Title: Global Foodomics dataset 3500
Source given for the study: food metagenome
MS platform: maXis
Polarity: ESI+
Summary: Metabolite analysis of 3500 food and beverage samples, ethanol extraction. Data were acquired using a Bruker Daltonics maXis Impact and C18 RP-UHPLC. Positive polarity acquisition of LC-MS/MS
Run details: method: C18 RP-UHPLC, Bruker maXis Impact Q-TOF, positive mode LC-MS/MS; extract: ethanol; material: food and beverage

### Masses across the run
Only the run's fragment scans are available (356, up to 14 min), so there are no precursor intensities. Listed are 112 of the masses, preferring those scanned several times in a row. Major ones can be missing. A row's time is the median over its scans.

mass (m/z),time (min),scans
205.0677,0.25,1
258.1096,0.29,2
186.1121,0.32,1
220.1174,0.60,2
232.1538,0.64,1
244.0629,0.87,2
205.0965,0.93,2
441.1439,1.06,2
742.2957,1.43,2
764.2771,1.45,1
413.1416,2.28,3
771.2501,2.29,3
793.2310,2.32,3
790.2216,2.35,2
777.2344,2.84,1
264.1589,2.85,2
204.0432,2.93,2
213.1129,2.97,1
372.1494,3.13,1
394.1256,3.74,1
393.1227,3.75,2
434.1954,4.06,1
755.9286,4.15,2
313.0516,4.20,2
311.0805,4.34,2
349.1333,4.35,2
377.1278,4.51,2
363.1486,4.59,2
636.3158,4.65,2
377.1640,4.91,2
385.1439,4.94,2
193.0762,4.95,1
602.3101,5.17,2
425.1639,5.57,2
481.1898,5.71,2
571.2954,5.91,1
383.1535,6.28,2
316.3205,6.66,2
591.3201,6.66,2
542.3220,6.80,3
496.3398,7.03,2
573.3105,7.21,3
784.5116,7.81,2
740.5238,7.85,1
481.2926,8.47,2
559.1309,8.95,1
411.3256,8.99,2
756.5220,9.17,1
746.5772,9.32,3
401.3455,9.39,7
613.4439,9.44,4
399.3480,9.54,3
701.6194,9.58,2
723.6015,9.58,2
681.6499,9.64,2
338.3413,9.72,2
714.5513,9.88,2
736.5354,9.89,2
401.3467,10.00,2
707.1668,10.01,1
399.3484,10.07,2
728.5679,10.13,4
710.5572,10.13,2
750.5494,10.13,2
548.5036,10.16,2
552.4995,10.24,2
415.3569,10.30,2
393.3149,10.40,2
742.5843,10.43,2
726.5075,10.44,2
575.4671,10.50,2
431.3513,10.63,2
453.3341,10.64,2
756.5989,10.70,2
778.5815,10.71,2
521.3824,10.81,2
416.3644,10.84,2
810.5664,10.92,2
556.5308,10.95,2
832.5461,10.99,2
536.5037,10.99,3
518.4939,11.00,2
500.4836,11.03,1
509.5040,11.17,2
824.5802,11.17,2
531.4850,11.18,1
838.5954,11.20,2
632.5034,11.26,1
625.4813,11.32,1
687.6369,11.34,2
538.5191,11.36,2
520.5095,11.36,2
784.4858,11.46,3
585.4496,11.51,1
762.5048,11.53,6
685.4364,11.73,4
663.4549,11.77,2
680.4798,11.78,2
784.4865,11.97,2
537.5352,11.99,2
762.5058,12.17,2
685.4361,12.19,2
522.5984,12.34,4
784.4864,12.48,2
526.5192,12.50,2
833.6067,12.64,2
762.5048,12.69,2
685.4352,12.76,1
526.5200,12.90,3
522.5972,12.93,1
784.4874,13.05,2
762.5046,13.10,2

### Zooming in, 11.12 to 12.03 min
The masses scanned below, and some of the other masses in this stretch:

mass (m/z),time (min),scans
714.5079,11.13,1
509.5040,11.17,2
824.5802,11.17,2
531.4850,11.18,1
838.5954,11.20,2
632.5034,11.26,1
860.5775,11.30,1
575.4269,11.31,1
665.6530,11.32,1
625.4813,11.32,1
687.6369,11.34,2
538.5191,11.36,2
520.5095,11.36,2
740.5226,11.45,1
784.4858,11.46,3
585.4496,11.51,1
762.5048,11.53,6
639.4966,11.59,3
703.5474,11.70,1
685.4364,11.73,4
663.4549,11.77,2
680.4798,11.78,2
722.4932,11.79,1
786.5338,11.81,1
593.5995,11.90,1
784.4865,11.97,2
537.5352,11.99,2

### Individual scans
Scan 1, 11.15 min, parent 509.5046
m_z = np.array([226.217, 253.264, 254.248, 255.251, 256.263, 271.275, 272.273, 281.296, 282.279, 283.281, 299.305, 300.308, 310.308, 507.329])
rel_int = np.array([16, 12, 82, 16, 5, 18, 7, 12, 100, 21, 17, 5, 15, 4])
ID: Fragments: 299.305 C18H39N2O+, 282.279 C18H36NO+, 254.248 C16H32NO+, 226.217 C14H28NO+. [M+H]+ of C32H64N2O2; a weak lead is N-[2-(tetradecanoylamino)ethyl]hexadecanamide, CCCCCCCCCCCCCCCC(=O)NCCNC(=O)CCCCCCCCCCCCC or something close to it. Likely class: Fatty Acyls.

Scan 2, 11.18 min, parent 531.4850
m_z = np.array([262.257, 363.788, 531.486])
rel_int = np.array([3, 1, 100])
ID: Comes out with scan 1, and the two masses fit one molecule, C32H64N2O2, as [M+H]+ there and [M+Na]+ here. The ion is then C32H64N2NaO2+.

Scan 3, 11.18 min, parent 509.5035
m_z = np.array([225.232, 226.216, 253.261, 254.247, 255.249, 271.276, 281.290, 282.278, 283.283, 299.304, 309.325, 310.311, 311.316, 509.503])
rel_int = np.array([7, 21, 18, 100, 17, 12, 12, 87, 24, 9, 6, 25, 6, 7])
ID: Fragment formulas: 310.311 C20H40NO+, 282.278 C18H36NO+, 254.247 C16H32NO+, 226.216 C14H28NO+. [M+H]+ of C32H64N2O2; a weak lead is N-[2-(tetradecanoylamino)ethyl]hexadecanamide, CCCCCCCCCCCCCCCC(=O)NCCNC(=O)CCCCCCCCCCCCC or something close to it. Likely class: Fatty Acyls.

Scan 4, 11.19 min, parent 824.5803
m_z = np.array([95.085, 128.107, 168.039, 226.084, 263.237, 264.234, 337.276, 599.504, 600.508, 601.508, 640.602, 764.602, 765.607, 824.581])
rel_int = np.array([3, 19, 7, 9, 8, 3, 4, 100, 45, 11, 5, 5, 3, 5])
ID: By mass alone: 168.039 C6H6N3O3+, 128.107 C7H14NO+.

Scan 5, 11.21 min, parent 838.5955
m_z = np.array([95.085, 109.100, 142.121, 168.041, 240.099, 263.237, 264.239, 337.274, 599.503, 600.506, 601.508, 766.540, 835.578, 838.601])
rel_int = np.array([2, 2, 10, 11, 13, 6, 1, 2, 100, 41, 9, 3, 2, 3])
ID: Assigned product ions: 599.503 C39H67O4+, 240.099 C8H19NO5P+, 168.041 C4H11NO4P+. Ion C47H85NO9P+, likely [M+H]+ of C47H84NO9P; structure open. Likely class: Glycerophospholipids.
Structure candidates for C47H84NO9P [M+H]+, most likely first: CCCCCC=CCC=CCCCCCCCC(=O)OCC(COP(=O)(O)OCCNC(=O)CCCCC)OC(=O)CCCCCCCC=CCC=CCCCCC, p=44%; CCCC=CCC=CCCCCCCCC(=O)OCC(COP(=O)(O)OCCNC(=O)CCCCC)OC(=O)CCCCCCCCCC=CCC=CCCCCC, p=11%; CCCC=CCC=CCCCCCCCC(=O)OC(COC(=O)CCCCCCCCCC=CCC=CCCCCC)COP(=O)(O)OCCNC(=O)CCCCC, p=9%; CCCCC=CCCCCCCCC(=O)OC(COC(=O)CCCCCCCCC=CCC=CCC=CCCCCC)COP(=O)(O)OCCNC(=O)CCCCC, p=4%; something else, p=32%

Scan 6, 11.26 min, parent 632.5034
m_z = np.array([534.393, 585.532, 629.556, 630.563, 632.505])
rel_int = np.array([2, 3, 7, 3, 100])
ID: Reads as inorganic or metal-containing ion.

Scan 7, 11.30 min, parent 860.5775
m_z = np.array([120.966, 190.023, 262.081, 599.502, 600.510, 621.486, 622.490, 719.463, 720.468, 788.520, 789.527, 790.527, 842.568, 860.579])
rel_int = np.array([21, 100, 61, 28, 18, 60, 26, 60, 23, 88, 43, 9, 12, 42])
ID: Neutral losses: H2O to 842.568. Fragments: 842.568 C47H82NNaO8P+, 262.081 C8H18NNaO5P+, 190.023 C4H10NNaO4P+. Ion formula probably C47H84NNaO9P+. Likely class: Glycerophospholipids.

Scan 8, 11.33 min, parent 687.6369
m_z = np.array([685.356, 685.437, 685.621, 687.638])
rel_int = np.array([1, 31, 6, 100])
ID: Composition C42H84N2NaO3+; not identified further. Another ion of the same compound would help confirm this.

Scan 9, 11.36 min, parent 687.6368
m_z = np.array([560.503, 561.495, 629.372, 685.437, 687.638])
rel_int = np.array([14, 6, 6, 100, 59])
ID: Composition C42H84N2NaO3+; not identified further. Another ion of the same compound would help confirm this.

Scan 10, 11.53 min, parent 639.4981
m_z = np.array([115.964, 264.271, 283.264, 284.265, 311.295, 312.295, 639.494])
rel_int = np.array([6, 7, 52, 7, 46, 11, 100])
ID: Ion formula probably C41H67O5+. This scan alone may not settle the call.

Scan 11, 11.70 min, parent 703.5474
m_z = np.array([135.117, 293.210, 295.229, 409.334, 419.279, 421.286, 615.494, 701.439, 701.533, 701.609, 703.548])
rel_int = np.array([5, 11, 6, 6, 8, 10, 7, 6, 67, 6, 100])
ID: Ion formula probably C43H75O7+. Another ion of the same compound would help confirm this.

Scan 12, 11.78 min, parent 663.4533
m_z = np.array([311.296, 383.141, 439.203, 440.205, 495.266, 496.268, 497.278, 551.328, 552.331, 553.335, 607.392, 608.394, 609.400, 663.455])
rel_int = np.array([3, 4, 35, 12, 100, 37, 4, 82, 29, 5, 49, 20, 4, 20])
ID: Peaks explained: 551.328 C34H48O4P+, 495.266 C30H40O4P+. [M+H]+ of Tris(2,4-di-tert-butylphenyl)phosphate (C42H63O4P); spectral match. CC(C)(C)c1ccc(OP(=O)(Oc2ccc(C(C)(C)C)cc2C(C)(C)C)Oc2ccc(C(C)(C)C)cc2C(C)(C)C)c(C(C)(C)C)c1. Compound class: Organic acids and derivatives / Organic phosphoric acids and derivatives.

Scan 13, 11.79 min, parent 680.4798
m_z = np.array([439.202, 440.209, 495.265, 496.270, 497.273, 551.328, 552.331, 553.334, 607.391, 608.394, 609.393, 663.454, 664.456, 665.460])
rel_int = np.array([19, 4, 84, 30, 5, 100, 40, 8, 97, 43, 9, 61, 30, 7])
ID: Comes out with scan 12, and together they fit one molecule, C42H63O4P, as [M+H]+ there and [M+NH4]+ here. Neutral losses: NH3 to 663.454. Assigned product ions: 607.391 C38H56O4P+, 551.328 C34H48O4P+, 495.265 C30H40O4P+. Likely Tris(2,4-di-tert-butylphenyl)phosphate, CC(C)(C)c1ccc(OP(=O)(Oc2ccc(C(C)(C)C)cc2C(C)(C)C)Oc2ccc(C(C)(C)C)cc2C(C)(C)C)c(C(C)(C)C)c1 (C42H63O4P, [M+NH4]+). Likely class: Organic phosphoric acids and derivatives.
Structure candidates for C42H63O4P [M+NH4]+, most likely first: Tris(2,4-di-tert-butylphenyl)phosphate, CC(C)(C)c1ccc(OP(=O)(Oc2ccc(C(C)(C)C)cc2C(C)(C)C)Oc2ccc(C(C)(C)C)cc2C(C)(C)C)c(C(C)(C)C)c1, p=80%; something else, p=20%

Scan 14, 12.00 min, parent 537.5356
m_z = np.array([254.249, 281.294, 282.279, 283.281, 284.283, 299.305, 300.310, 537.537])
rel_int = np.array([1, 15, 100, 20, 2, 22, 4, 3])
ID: Peaks explained: 299.305 C18H39N2O+, 282.279 C18H36NO+, 281.294 C18H37N2+. [M+H]+ of C34H68N2O2; a weak lead is N-[2-(hexadecanoylamino)ethyl]hexadecanamide, CCCCCCCCCCCCCCCC(=O)NCCNC(=O)CCCCCCCCCCCCCCC or something close to it. Likely class: Fatty Acyls.

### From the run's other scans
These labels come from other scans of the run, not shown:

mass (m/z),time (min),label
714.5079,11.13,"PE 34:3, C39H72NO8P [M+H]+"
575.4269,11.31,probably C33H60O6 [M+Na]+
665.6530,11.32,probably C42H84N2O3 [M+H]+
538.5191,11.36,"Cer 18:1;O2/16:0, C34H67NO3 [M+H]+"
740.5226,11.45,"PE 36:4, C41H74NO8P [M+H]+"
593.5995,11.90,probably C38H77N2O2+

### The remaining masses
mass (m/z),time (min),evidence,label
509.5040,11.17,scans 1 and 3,"tentatively N-[2-(tetradecanoylamino)ethyl]hexadecanamide or an isomer, C32H64N2O2 [M+H]+, usually a lab contaminant"
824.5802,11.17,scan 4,unknown
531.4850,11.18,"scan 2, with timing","probably [M+Na]+ of the molecule that gives 509.5040 (C32H64N2O2), usually a lab contaminant"
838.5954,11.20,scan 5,probably C47H84NO9P [M+H]+
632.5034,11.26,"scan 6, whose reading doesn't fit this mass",unknown
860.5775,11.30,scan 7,tentatively C47H84NNaO9P+
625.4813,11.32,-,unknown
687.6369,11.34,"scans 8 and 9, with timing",probably [M+Na]+ of the molecule that gives 665.6530 (C42H84N2O3)
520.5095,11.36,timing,probably [M+H-H2O]+ of the molecule that gives 538.5191 (Cer 18:1;O2/16:0)
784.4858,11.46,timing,probably [M+2Na-H]+ of the molecule that gives 740.5226 (PE 36:4)
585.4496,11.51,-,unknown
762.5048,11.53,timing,probably [M+Na]+ of the molecule that gives 740.5226 (PE 36:4)
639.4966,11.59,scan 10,tentatively C41H67O5+
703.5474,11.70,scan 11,tentatively C43H75O7+
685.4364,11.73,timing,"probably [M+Na]+ of the molecule that gives 663.4549 (putatively Tris(2,4-di-tert-butylphenyl)phosphate), usually a lab contaminant"
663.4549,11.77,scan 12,"putatively Tris(2,4-di-tert-butylphenyl)phosphate, C42H63O4P [M+H]+, usually a lab contaminant"
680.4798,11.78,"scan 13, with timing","probably [M+NH4]+ of the molecule that gives 663.4549 (putatively Tris(2,4-di-tert-butylphenyl)phosphate), usually a lab contaminant"
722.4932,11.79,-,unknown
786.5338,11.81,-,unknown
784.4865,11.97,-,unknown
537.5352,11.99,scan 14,"tentatively N-[2-(hexadecanoylamino)ethyl]hexadecanamide or an isomer, C34H68N2O2 [M+H]+, usually a lab contaminant"

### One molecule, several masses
- At 11.17 min, 2 masses probably come from one molecule, tentatively N-[2-(tetradecanoylamino)ethyl]hexadecanamide or an isomer (C32H64N2O2), usually a lab contaminant: 509.5040 [M+H]+ and 531.4850 [M+Na]+.
- At 11.32 min, 2 masses probably come from one molecule, C42H84N2O3: 665.6530 [M+H]+ and 687.6369 [M+Na]+.
- At 11.36 min, 2 masses probably come from one molecule, Cer 18:1;O2/16:0 (C34H67NO3): 538.5191 [M+H]+ and 520.5095 [M+H-H2O]+.
- At 11.45 min, 3 masses probably come from one molecule, PE 36:4 (C41H74NO8P): 740.5226 [M+H]+, 762.5048 [M+Na]+ and 784.4858 [M+2Na-H]+.
- At 11.77 min, 3 masses probably come from one molecule, putatively Tris(2,4-di-tert-butylphenyl)phosphate (C42H63O4P), usually a lab contaminant: 663.4549 [M+H]+, 685.4364 [M+Na]+ and 680.4798 [M+NH4]+.